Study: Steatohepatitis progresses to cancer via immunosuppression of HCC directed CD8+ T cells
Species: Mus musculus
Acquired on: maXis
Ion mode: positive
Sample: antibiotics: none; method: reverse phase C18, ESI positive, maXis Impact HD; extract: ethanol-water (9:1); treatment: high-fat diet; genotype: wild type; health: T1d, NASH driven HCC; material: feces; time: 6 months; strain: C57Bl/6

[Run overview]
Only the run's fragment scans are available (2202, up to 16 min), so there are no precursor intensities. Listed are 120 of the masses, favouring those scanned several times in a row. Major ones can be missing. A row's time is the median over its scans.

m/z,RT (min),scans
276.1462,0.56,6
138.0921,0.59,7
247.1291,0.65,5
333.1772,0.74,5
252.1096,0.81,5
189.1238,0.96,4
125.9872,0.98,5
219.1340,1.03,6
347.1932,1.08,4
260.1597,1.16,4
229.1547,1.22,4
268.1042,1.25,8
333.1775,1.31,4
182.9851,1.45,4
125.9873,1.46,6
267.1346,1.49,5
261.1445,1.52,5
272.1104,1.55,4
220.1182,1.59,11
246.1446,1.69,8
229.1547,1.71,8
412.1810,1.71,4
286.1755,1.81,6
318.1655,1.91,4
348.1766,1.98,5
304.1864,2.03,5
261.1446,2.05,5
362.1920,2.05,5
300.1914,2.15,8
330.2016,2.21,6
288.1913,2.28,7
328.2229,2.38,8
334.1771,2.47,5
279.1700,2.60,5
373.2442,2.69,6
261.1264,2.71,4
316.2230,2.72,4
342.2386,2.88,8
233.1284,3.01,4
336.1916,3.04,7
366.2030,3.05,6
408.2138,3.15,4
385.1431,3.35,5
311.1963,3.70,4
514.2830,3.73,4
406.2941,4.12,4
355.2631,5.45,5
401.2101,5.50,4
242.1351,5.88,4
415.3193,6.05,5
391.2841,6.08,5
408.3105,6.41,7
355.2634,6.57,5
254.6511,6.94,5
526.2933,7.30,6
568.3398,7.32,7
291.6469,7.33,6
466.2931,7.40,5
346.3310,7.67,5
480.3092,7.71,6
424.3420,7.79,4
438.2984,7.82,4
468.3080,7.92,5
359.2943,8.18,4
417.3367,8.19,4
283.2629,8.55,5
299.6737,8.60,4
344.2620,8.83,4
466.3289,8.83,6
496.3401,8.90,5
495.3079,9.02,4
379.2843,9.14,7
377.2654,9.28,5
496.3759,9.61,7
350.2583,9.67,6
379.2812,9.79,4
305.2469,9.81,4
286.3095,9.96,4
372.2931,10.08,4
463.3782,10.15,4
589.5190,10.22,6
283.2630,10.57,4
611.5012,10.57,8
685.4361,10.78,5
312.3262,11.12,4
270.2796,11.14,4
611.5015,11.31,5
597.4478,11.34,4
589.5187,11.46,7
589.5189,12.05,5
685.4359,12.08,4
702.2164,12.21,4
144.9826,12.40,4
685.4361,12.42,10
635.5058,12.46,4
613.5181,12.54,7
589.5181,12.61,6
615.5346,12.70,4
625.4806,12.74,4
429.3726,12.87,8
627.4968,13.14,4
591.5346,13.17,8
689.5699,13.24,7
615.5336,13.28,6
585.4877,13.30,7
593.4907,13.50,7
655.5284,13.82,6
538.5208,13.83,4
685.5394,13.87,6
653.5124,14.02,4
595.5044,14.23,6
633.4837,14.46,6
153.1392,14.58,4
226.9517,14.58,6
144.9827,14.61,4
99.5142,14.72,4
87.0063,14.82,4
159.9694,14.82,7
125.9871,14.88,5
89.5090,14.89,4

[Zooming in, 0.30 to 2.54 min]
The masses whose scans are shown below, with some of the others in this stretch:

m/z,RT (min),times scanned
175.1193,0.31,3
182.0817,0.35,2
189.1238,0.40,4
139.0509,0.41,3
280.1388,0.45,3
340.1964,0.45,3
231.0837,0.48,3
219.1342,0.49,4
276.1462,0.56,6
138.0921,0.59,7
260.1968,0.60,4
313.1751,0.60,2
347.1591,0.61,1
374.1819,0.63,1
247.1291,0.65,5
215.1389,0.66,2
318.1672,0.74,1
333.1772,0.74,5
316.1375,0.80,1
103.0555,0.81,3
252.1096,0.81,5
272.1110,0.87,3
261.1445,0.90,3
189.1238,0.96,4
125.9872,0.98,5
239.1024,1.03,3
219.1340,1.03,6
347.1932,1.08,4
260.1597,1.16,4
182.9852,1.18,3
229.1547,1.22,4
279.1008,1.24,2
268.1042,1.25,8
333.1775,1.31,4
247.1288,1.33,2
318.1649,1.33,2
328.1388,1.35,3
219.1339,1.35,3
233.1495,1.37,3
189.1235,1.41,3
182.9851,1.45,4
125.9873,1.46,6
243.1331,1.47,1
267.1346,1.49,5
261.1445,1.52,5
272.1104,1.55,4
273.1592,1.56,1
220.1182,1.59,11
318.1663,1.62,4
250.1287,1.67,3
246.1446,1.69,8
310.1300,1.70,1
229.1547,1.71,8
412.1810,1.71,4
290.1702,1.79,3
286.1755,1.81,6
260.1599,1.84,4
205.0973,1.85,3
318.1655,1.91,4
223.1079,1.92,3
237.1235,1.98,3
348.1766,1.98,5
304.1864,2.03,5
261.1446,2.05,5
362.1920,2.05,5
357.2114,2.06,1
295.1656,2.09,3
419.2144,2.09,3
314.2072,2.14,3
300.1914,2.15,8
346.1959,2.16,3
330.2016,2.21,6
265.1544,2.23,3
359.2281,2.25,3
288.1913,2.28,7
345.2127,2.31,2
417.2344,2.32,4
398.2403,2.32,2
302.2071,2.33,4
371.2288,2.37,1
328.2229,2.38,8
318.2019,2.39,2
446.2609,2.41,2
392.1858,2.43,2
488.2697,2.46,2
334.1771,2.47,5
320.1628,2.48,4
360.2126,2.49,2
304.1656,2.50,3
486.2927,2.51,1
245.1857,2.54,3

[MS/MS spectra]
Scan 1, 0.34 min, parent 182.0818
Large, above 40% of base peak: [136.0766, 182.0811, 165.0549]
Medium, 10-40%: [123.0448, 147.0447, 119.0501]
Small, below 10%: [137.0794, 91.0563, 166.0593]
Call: [M+H]+, C9H11NO3, NC(Cc1ccc(O)cc1)C(=O)O, Tyrosine [level 2]. (Organic acids and derivatives > Carboxylic acids and derivatives).
Peaks:
- 119.0501 C8H7O+ loss of CH5NO2
- 123.0448 C7H7O2+ loss of C2H5NO
- 136.0766 C8H10NO+ loss of CH2O2
- 147.0447 C9H7O2+ loss of H2O + NH3
- 165.0549 C9H9O3+ loss of NH3
- 182.0811 C9H12NO3+ precursor

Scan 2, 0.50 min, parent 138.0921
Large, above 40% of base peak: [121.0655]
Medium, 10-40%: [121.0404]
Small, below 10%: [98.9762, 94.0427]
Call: Ion formula C8H12NO+; adduct and structure open.
Peaks:
- 121.0655 C8H9O+ loss of NH3

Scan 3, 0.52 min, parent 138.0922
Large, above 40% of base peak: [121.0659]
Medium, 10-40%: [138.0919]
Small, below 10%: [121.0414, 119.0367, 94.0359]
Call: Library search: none. No formula scored well. Precursor loses NH3 to 121.0659. Fragments with one fitting formula: 121.0659 C8H9O+.

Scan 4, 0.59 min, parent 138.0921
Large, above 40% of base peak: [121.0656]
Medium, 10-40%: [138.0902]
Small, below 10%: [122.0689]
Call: Ion formula C8H12NO+; adduct and structure open.
Peaks:
- 121.0656 C8H9O+ loss of NH3
- 138.0902 C8H12NO+ precursor

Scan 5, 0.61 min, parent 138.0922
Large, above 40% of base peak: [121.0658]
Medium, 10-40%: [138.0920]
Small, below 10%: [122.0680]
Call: Ion formula C8H12NO+; adduct and structure open.
Peaks:
- 121.0658 C8H9O+ loss of NH3
- 138.0920 C8H12NO+ precursor

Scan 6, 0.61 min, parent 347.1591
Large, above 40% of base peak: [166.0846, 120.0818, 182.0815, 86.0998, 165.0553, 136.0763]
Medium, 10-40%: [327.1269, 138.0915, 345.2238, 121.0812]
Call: Best ion formula, uncertain: C18H23N2O5+. This scan alone may not settle the call.

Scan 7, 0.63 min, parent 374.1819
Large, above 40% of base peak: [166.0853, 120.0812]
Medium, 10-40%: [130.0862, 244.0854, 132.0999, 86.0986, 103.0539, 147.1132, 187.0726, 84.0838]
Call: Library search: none. No formula scored well. Fragments with one fitting formula: 147.1132 C6H15N2O2+, 120.0812 C8H10N+, 103.0539 C8H7+.

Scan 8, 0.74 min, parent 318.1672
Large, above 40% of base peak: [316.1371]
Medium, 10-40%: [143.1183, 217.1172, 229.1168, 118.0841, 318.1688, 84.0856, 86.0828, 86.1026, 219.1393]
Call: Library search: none. No formula scored well. Fragments with one fitting formula: 143.1183 C7H15N2O+.

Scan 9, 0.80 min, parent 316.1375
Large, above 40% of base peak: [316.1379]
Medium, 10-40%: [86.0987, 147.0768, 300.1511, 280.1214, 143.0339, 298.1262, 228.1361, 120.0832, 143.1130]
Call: Ion formula C12H23NNaO7+; adduct and structure open. Another ion of the same compound would help confirm this.

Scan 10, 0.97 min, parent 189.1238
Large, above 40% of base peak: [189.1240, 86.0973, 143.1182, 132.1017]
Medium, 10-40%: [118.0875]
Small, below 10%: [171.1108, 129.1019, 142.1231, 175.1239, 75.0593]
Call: Ion C8H17N2O3+, likely [M+H]+ of C8H16N2O3; structure open. Class: Carboxylic acids and derivatives.
Chance of each structure for C8H16N2O3 [M+H]+:
- Gly-Ile, CCC(C)C(NC(=O)CN)C(=O)O: 17%
- something else: 83%
Peaks:
- 86.0973 C5H12N+ loss of C3H5NO3
- 118.0875 C5H12NO2+ loss of C3H5NO
- 129.1019 C6H13N2O+ loss of C2H4O2
- 132.1017 C6H14NO2+ loss of C2H3NO
- 143.1182 C7H15N2O+ loss of CH2O2
- 189.1240 C8H17N2O3+ precursor

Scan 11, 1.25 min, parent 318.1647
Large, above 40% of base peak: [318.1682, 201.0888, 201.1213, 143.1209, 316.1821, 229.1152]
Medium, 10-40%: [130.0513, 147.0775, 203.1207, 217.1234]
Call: Best ion formula, uncertain: C13H24N3O6+. This scan alone may not settle the call.

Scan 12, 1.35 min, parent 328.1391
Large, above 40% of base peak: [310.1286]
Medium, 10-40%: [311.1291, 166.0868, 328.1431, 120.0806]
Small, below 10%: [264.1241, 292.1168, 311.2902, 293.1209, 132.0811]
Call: Ion formula C15H22NO7+; adduct and structure open.
Peaks:
- 120.0806 C8H10N+
- 132.0811 C9H10N+ loss of C6H12O7
- 166.0868 C9H12NO2+ loss of C6H10O5
- 264.1241 C14H18NO4+ loss of CH2O2 + H2O
- 310.1286 C15H20NO6+ loss of H2O
- 328.1431 C15H22NO7+ precursor

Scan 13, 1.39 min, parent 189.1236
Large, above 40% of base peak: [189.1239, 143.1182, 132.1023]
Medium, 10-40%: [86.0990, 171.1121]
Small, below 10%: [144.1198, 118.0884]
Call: Putatively Gly-Leu (C8H16N2O3, [M+H]+): CC(C)CC(NC(=O)CN)C(=O)O Regioisomers cannot be ruled out by MS2.
Peaks:
- 132.1023 C6H14NO2+ loss of C2H3NO
- 143.1182 C7H15N2O+ loss of CH2O2
- 189.1239 C8H17N2O3+ precursor

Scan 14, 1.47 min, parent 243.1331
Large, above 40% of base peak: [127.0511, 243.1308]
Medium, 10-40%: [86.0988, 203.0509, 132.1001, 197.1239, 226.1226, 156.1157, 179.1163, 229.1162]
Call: Ion formula C11H19N2O4+; adduct and structure open. This scan alone may not settle the call.

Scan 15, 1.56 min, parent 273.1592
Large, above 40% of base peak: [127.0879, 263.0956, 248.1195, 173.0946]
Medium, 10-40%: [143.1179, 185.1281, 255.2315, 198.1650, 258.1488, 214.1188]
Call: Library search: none. No formula scored well.

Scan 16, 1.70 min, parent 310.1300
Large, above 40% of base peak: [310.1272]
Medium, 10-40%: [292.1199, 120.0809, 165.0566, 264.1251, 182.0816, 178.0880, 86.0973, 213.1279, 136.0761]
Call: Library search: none. No formula scored well. Precursor loses H2O to 292.1199, CH2O2 to 264.1251, C5H8O4 to 178.0880. Fragments with one fitting formula: 136.0761 C8H10NO+, 120.0809 C8H10N+, 86.0973 C5H12N+.

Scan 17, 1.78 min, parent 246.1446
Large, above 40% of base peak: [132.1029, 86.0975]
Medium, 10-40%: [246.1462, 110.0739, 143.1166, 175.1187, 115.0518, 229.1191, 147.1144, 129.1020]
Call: Ion C10H20N3O4+, likely [M+H]+ of C10H19N3O4; structure open. Class: Carboxylic acids and derivatives.
Chance of each structure for C10H19N3O4 [M+H]+:
- Gly-Gly-Ile, CCC(C)C(NC(=O)CNC(=O)CN)C(=O)O: 20%
- Gly-Gly-Leu, CC(C)CC(NC(=O)CNC(=O)CN)C(=O)O: 8%
- something else: 72%
Peaks:
- 86.0975 C5H12N+ loss of C5H8N2O4
- 129.1020 C6H13N2O+ loss of C4H7NO3
- 132.1029 C6H14NO2+ loss of C4H6N2O2
- 229.1191 C10H17N2O4+ loss of NH3
- 246.1462 C10H20N3O4+ precursor

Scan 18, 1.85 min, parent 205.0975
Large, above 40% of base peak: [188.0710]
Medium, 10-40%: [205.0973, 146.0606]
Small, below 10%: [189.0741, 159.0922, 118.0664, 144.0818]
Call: [M+H]+ of Tryptophan (C11H12N2O2); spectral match. NC(Cc1c[nH]c2ccccc12)C(=O)O Alternative with the same formula: O=C(O)CNCc1c[nH]c2ccccc12. (Organoheterocyclic compounds > Indoles and derivatives).
Peaks:
- 118.0664 C8H8N+ loss of C3H5NO2
- 144.0818 C10H10N+ loss of CH3NO2
- 146.0606 C9H8NO+ loss of C2H5NO
- 159.0922 C10H11N2+ loss of CH2O2
- 188.0710 C11H10NO2+ loss of NH3
- 205.0973 C11H13N2O2+ precursor

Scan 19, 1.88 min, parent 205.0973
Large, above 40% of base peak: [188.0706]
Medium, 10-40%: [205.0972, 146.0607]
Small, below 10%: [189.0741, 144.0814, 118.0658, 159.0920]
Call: Tryptophan, C11H12N2O2, [M+H]+, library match (level 2). SMILES NC(Cc1c[nH]c2ccccc12)C(=O)O The spectrum does not separate it from O=C(O)CNCc1c[nH]c2ccccc12. Belongs to Organoheterocyclic compounds / Indoles and derivatives.
Peaks:
- 118.0658 C8H8N+ loss of C3H5NO2
- 144.0814 C10H10N+ loss of CH3NO2
- 146.0607 C9H8NO+ loss of C2H5NO
- 159.0920 C10H11N2+ loss of CH2O2
- 188.0706 C11H10NO2+ loss of NH3
- 205.0972 C11H13N2O2+ precursor

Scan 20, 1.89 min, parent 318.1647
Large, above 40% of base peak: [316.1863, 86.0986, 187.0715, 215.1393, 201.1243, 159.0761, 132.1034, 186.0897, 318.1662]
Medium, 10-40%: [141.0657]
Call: Ion C13H24N3O6+, likely [M+H]+ of C13H23N3O6; structure open.
Peaks:
- 141.0657 C6H9N2O2+ loss of C7H15NO4
- 159.0761 C6H11N2O3+ loss of C7H13NO3
- 187.0715 C7H11N2O4+ loss of C6H13NO2
- 201.1243 C9H17N2O3+ loss of C4H7NO3
- 215.1393 C10H19N2O3+ loss of C3H5NO3
- 318.1662 C13H24N3O6+ precursor

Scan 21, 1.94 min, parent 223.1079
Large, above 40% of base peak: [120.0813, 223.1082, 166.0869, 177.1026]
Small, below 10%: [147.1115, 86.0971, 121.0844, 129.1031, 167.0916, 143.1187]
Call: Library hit: Glycyl-L-phenylalanine; C11H14N2O3; [M+H]+; NCC(=O)NC(Cc1ccccc1)C(=O)O.
Peaks:
- 120.0813 C8H10N+ phenylalanine immonium
- 166.0869 C9H12NO2+ loss of C2H3NO
- 177.1026 C10H13N2O+ loss of CH2O2
- 223.1082 C11H15N2O3+ precursor

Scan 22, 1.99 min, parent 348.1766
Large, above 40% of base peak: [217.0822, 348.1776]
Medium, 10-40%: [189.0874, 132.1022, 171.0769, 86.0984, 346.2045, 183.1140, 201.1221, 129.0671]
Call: Ion C14H26N3O7+, likely [M+H]+ of C14H25N3O7; structure open.
Peaks:
- 129.0671 C5H9N2O2+
- 132.1022 C6H14NO2+
- 171.0769 C7H11N2O3+ loss of C7H15NO4
- 183.1140 C9H15N2O2+ loss of C5H11NO5
- 189.0874 C7H13N2O4+ loss of C7H13NO3
- 217.0822 C8H13N2O5+ loss of C6H13NO2
- 348.1776 C14H26N3O7+ precursor

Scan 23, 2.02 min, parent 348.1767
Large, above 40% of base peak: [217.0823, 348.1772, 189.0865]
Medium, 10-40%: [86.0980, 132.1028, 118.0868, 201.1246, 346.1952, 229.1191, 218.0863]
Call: Ion C14H26N3O7+, likely [M+H]+ of C14H25N3O7; structure open.
Peaks:
- 118.0868 C5H12NO2+
- 132.1028 C6H14NO2+
- 201.1246 C9H17N2O3+ loss of C5H9NO4
- 217.0823 C8H13N2O5+ loss of C6H13NO2
- 229.1191 C10H17N2O4+ loss of C4H9NO3
- 348.1772 C14H26N3O7+ precursor

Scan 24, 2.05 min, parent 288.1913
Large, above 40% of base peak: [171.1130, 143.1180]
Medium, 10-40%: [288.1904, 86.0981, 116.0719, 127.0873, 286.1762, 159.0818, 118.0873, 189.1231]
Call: Ion C13H26N3O4+, likely [M+H]+ of C13H25N3O4; structure open.
Chance of each structure for C13H25N3O4 [M+H]+:
- Gly-Leu-Val, CC(C)CC(NC(=O)CN)C(=O)NC(C(=O)O)C(C)C: 6%
- Gly-Ile-Val, CCC(C)C(NC(=O)CN)C(=O)NC(C(=O)O)C(C)C: 4%
- something else: 90%
Peaks:
- 116.0719 C5H10NO2+ loss of C8H16N2O2
- 118.0873 C5H12NO2+ loss of C8H14N2O2
- 127.0873 C6H11N2O+ loss of C7H15NO3
- 143.1180 C7H15N2O+ loss of C6H11NO3
- 159.0818 C11H11O+
- 171.1130 C8H15N2O2+ loss of C5H11NO2
- 189.1231 C8H17N2O3+ loss of C5H9NO
- 288.1904 C13H26N3O4+ precursor

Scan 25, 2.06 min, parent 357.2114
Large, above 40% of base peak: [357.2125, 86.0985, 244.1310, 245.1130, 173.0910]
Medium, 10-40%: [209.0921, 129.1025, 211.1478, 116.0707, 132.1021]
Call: Best ion formula, uncertain: C16H29N4O5+. This scan alone may not settle the call.

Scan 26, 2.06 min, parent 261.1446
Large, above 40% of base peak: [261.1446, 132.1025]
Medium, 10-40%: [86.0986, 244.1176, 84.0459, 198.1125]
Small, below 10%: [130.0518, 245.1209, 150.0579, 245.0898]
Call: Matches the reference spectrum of gamma-Glutamylleucine. Formula C11H20N2O5, ion [M+H]+, structure CC(C)CC(N=C(O)CCC(N)C(=O)O)C(=O)O. Stereochemistry is not determined. Compound class: Carboxylic acids and derivatives.
Peaks:
- 132.1025 C6H14NO2+ loss of C5H7NO3
- 198.1125 C10H16NO3+ loss of CH5NO2
- 244.1176 C11H18NO5+ loss of NH3
- 261.1446 C11H21N2O5+ precursor

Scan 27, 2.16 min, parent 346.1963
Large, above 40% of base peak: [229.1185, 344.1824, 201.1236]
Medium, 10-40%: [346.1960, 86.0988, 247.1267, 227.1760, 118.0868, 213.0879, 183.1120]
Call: Ion C15H28N3O6+, likely [M+H]+ of C15H27N3O6; structure open.
Peaks:
- 118.0868 C5H12NO2+
- 201.1236 C9H17N2O3+ loss of C6H11NO3
- 213.0879 C9H13N2O4+ loss of C6H15NO2
- 227.1760 C12H23N2O2+ loss of C3H5NO4
- 229.1185 C10H17N2O4+ loss of C5H11NO2
- 346.1960 C15H28N3O6+ precursor

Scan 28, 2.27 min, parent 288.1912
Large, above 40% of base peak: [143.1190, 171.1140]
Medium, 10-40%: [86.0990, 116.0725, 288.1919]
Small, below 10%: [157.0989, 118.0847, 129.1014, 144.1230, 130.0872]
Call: Ion C13H26N3O4+, likely [M+H]+ of C13H25N3O4; structure open.
Chance of each structure for C13H25N3O4 [M+H]+:
- Gly-Ile-Val, CCC(C)C(NC(=O)CN)C(=O)NC(C(=O)O)C(C)C: 17%
- Gly-Leu-Val, CC(C)CC(NC(=O)CN)C(=O)NC(C(=O)O)C(C)C: 9%
- Gly-Val-Ile, CCC(C)C(NC(=O)C(NC(=O)CN)C(C)C)C(=O)O: 3%
- something else: 71%
Peaks:
- 130.0872 C6H12NO2+ loss of C7H14N2O2
- 143.1190 C7H15N2O+ loss of C6H11NO3
- 171.1140 C8H15N2O2+ loss of C5H11NO2
- 288.1919 C13H26N3O4+ precursor

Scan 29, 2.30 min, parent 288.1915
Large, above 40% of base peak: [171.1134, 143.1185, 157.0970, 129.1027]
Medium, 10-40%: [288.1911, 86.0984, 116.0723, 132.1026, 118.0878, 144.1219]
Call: Ion C13H26N3O4+, likely [M+H]+ of C13H25N3O4; structure open. Class: Carboxylic acids and derivatives.
Chance of each structure for C13H25N3O4 [M+H]+:
- Gly-Val-Leu, CC(C)CC(NC(=O)C(NC(=O)CN)C(C)C)C(=O)O: 16%
- Gly-Leu-Val, CC(C)CC(NC(=O)CN)C(=O)NC(C(=O)O)C(C)C: 11%
- Gly-Val-Ile, CCC(C)C(NC(=O)C(NC(=O)CN)C(C)C)C(=O)O: 9%
- Gly-Ile-Val, CCC(C)C(NC(=O)CN)C(=O)NC(C(=O)O)C(C)C: 7%
- something else: 57%
Peaks:
- 129.1027 C6H13N2O+ loss of C7H13NO3
- 132.1026 C6H14NO2+ loss of C7H12N2O2
- 143.1185 C7H15N2O+ loss of C6H11NO3
- 157.0970 C7H13N2O2+ loss of C6H13NO2
- 171.1134 C8H15N2O2+ loss of C5H11NO2
- 288.1911 C13H26N3O4+ precursor

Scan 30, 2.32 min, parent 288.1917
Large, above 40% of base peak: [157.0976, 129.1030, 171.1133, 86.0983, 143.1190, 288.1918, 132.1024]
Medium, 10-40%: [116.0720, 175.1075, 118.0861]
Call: Ion C13H26N3O4+, likely [M+H]+ of C13H25N3O4; structure open. Class: Carboxylic acids and derivatives.
Chance of each structure for C13H25N3O4 [M+H]+:
- Gly-Val-Leu, CC(C)CC(NC(=O)C(NC(=O)CN)C(C)C)C(=O)O: 16%
- Gly-Leu-Val, CC(C)CC(NC(=O)CN)C(=O)NC(C(=O)O)C(C)C: 11%
- Gly-Val-Ile, CCC(C)C(NC(=O)C(NC(=O)CN)C(C)C)C(=O)O: 9%
- Gly-Ile-Val, CCC(C)C(NC(=O)CN)C(=O)NC(C(=O)O)C(C)C: 7%
- something else: 57%
Peaks:
- 118.0861 C5H12NO2+ loss of C8H14N2O2
- 129.1030 C6H13N2O+ loss of C7H13NO3
- 132.1024 C6H14NO2+ loss of C7H12N2O2
- 143.1190 C7H15N2O+ loss of C6H11NO3
- 157.0976 C7H13N2O2+ loss of C6H13NO2
- 171.1133 C8H15N2O2+ loss of C5H11NO2
- 175.1075 C7H15N2O3+ loss of C6H11NO
- 288.1918 C13H26N3O4+ precursor

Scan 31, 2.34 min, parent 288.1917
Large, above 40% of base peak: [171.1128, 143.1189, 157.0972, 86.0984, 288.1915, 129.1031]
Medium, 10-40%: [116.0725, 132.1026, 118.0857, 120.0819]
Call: Ion C13H26N3O4+, likely [M+H]+ of C13H25N3O4; structure open. Class: Carboxylic acids and derivatives.
Chance of each structure for C13H25N3O4 [M+H]+:
- Gly-Val-Leu, CC(C)CC(NC(=O)C(NC(=O)CN)C(C)C)C(=O)O: 16%
- Gly-Leu-Val, CC(C)CC(NC(=O)CN)C(=O)NC(C(=O)O)C(C)C: 11%
- Gly-Val-Ile, CCC(C)C(NC(=O)C(NC(=O)CN)C(C)C)C(=O)O: 9%
- Gly-Ile-Val, CCC(C)C(NC(=O)CN)C(=O)NC(C(=O)O)C(C)C: 7%
- something else: 57%
Peaks:
- 118.0857 C5H12NO2+ loss of C8H14N2O2
- 120.0819 C8H10N+
- 129.1031 C6H13N2O+ loss of C7H13NO3
- 132.1026 C6H14NO2+ loss of C7H12N2O2
- 143.1189 C7H15N2O+ loss of C6H11NO3
- 157.0972 C7H13N2O2+ loss of C6H13NO2
- 171.1128 C8H15N2O2+ loss of C5H11NO2
- 288.1915 C13H26N3O4+ precursor

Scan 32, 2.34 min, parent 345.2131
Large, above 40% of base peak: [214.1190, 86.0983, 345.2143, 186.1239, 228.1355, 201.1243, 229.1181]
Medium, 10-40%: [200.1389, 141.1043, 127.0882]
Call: Ion C15H29N4O5+, likely [M+H]+ of C15H28N4O5; structure open.
Peaks:
- 186.1239 C8H16N3O2+ loss of C7H13NO3
- 200.1389 C9H18N3O2+ loss of C6H11NO3
- 201.1243 C9H17N2O3+ loss of C6H12N2O2
- 214.1190 C9H16N3O3+ loss of C6H13NO2
- 228.1355 C10H18N3O3+ loss of C5H11NO2
- 229.1181 C10H17N2O4+ loss of C5H12N2O
- 345.2143 C15H29N4O5+ precursor

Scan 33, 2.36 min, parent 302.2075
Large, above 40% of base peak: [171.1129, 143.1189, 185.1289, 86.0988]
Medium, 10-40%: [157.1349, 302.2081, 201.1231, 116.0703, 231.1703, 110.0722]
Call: Ion C14H28N3O4+, likely [M+H]+ of C14H27N3O4; structure open.
Chance of each structure for C14H27N3O4 [M+H]+:
- Ala-Leu-Val, CC(C)CC(NC(=O)C(C)N)C(=O)NC(C(=O)O)C(C)C: 17%
- Ala-Ile-Val, CCC(C)C(NC(=O)C(C)N)C(=O)NC(C(=O)O)C(C)C: 9%
- Ala-Val-Leu, CC(C)CC(NC(=O)C(NC(=O)C(C)N)C(C)C)C(=O)O: 3%
- something else: 71%
Peaks:
- 110.0722 C5H8N3+ loss of C9H20O4
- 116.0703 C5H10NO2+ loss of C9H18N2O2
- 143.1189 C7H15N2O+ loss of C7H13NO3
- 157.1349 C8H17N2O+ loss of C6H11NO3
- 171.1129 C8H15N2O2+ loss of C6H13NO2
- 185.1289 C9H17N2O2+ loss of C5H11NO2
- 201.1231 C9H17N2O3+ loss of C5H11NO
- 231.1703 C11H23N2O3+ loss of C3H5NO
- 302.2081 C14H28N3O4+ precursor

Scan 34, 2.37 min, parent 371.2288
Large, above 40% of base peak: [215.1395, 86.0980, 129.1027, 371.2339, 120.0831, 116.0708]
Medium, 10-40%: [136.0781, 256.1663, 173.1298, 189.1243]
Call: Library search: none. No formula scored well. Fragments with one fitting formula: 129.1027 C6H13N2O+, 116.0708 C5H10NO2+.

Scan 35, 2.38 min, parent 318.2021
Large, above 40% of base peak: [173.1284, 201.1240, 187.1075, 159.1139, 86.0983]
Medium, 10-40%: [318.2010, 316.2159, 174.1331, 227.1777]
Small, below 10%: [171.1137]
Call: Ion C14H28N3O5+, likely [M+H]+ of C14H27N3O5; structure open. Class: Carboxylic acids and derivatives.
Peaks:
- 159.1139 C7H15N2O2+ loss of C7H13NO3
- 171.1137 C8H15N2O2+ loss of C6H13NO3
- 173.1284 C8H17N2O2+ loss of C6H11NO3
- 187.1075 C8H15N2O3+ loss of C6H13NO2
- 201.1240 C9H17N2O3+ loss of C5H11NO2
- 318.2010 C14H28N3O5+ precursor

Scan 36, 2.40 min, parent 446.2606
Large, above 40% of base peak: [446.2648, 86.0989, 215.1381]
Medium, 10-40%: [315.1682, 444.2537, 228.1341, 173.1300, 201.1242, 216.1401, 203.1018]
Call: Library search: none. No formula scored well.

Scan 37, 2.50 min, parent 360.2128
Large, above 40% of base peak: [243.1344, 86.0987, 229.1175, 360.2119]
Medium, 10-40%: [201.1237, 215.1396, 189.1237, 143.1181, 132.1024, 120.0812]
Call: Ion C16H30N3O6+, likely [M+H]+ of C16H29N3O6; structure open.
Peaks:
- 120.0812 C8H10N+
- 132.1024 C6H14NO2+
- 143.1181 C7H15N2O+
- 189.1237 C8H17N2O3+ loss of C8H13NO3
- 201.1237 C9H17N2O3+ loss of C7H13NO3
- 215.1396 C10H19N2O3+ loss of C6H11NO3
- 243.1344 C11H19N2O4+ loss of C5H11NO2

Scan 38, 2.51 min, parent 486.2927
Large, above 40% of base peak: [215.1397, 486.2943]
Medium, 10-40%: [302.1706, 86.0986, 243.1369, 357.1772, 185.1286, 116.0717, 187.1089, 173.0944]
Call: Ion C22H40N5O7+, likely [M+H]+ of C22H39N5O7; structure open. Class: Polypeptides. This scan alone may not settle the call.
Chance of each structure for C22H39N5O7 [M+H]+:
- CC(C)CC(N)C(=O)NC(C)C(=O)NC(CO)C(=O)N1CCCC1C(=O)NC(C(=O)O)C(C)C (in silico): 7%
- CC(C)CC(NC(=O)C(C)N)C(=O)NC(CO)C(=O)N1CCCC1C(=O)NC(C(=O)O)C(C)C (in silico): 3%
- something else: 90%
Peaks:
- 116.0717 C5H10NO2+
- 173.0944 C10H11N3+•
- 185.1286 C9H17N2O2+
- 187.1089 C8H15N2O3+
- 215.1397 C10H19N2O3+
- 243.1369 C14H17N3O+•
- 302.1706 C13H24N3O5+ loss of C9H16N2O2
- 357.1772 C15H25N4O6+ loss of C7H15NO
- 486.2943 C22H40N5O7+ precursor

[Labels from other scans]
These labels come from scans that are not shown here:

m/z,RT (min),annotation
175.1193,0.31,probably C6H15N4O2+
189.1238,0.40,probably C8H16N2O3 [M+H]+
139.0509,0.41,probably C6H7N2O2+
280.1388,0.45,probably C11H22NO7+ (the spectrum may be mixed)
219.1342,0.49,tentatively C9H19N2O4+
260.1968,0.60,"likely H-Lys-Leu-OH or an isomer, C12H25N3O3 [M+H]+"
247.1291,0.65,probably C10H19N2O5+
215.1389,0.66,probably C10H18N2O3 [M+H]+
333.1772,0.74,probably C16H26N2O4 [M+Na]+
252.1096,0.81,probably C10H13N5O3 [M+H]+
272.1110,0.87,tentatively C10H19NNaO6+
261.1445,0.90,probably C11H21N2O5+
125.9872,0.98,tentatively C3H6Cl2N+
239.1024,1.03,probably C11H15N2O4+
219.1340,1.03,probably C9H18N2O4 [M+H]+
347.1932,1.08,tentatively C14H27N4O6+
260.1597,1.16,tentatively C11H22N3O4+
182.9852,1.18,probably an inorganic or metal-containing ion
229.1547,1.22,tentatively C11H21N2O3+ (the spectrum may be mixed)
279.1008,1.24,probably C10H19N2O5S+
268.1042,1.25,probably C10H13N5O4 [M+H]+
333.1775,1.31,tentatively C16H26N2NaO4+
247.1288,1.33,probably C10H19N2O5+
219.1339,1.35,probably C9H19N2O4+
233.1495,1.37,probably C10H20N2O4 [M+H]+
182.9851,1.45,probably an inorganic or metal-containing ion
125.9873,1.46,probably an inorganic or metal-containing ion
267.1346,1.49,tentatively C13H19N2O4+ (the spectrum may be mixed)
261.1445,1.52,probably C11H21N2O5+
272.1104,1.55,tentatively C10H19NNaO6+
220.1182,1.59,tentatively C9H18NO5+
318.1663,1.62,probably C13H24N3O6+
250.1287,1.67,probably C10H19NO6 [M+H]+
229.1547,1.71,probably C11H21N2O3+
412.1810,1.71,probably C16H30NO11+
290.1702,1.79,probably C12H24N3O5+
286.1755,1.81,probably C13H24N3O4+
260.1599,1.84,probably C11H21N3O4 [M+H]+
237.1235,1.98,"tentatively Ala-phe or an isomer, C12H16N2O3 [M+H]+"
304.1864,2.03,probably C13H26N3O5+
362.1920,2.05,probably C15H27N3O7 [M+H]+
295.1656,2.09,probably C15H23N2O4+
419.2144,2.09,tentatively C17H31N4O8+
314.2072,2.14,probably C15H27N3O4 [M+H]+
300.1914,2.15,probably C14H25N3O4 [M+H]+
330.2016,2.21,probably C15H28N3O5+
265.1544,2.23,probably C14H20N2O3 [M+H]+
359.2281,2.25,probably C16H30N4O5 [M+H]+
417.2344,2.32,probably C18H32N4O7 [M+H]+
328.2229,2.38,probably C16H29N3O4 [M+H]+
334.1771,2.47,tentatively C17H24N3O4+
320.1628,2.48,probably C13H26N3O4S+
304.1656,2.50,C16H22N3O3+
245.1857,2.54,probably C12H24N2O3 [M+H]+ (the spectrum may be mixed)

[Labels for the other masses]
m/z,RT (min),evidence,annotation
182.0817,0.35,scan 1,"putatively Tyrosine, C9H11NO3 [M+H]+"
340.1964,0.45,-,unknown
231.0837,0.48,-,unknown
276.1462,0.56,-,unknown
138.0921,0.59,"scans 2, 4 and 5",C8H12NO+
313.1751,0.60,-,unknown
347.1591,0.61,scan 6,tentatively C18H23N2O5+
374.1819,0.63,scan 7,unknown
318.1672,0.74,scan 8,unknown
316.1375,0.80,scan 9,probably C12H23NNaO7+
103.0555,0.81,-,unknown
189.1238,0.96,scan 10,probably C8H16N2O3 [M+H]+
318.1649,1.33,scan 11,tentatively C13H24N3O6+
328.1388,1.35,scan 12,C15H22NO7+
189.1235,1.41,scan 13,"putatively Gly-Leu or an isomer, C8H16N2O3 [M+H]+"
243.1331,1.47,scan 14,probably C11H19N2O4+
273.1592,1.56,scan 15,unknown
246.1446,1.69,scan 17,probably C10H19N3O4 [M+H]+
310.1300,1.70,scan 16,unknown
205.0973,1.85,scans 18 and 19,"putatively Tryptophan or an isomer, C11H12N2O2 [M+H]+"
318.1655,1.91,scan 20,probably C13H23N3O6 [M+H]+
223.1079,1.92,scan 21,"putatively Glycyl-L-phenylalanine, C11H14N2O3 [M+H]+"
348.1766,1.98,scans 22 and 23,probably C14H25N3O7 [M+H]+
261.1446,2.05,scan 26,"putatively gamma-Glutamylleucine or an isomer, C11H20N2O5 [M+H]+"
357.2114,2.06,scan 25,tentatively C16H29N4O5+
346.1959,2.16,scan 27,probably C15H27N3O6 [M+H]+
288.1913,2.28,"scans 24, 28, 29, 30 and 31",probably C13H25N3O4 [M+H]+
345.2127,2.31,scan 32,probably C15H28N4O5 [M+H]+
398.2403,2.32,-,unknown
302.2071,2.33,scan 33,probably C14H27N3O4 [M+H]+
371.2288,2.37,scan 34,unknown
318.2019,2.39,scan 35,probably C14H27N3O5 [M+H]+
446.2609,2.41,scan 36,unknown
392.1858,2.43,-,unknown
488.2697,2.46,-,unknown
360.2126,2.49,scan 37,probably C16H29N3O6 [M+H]+
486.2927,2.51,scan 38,probably C22H39N5O7 [M+H]+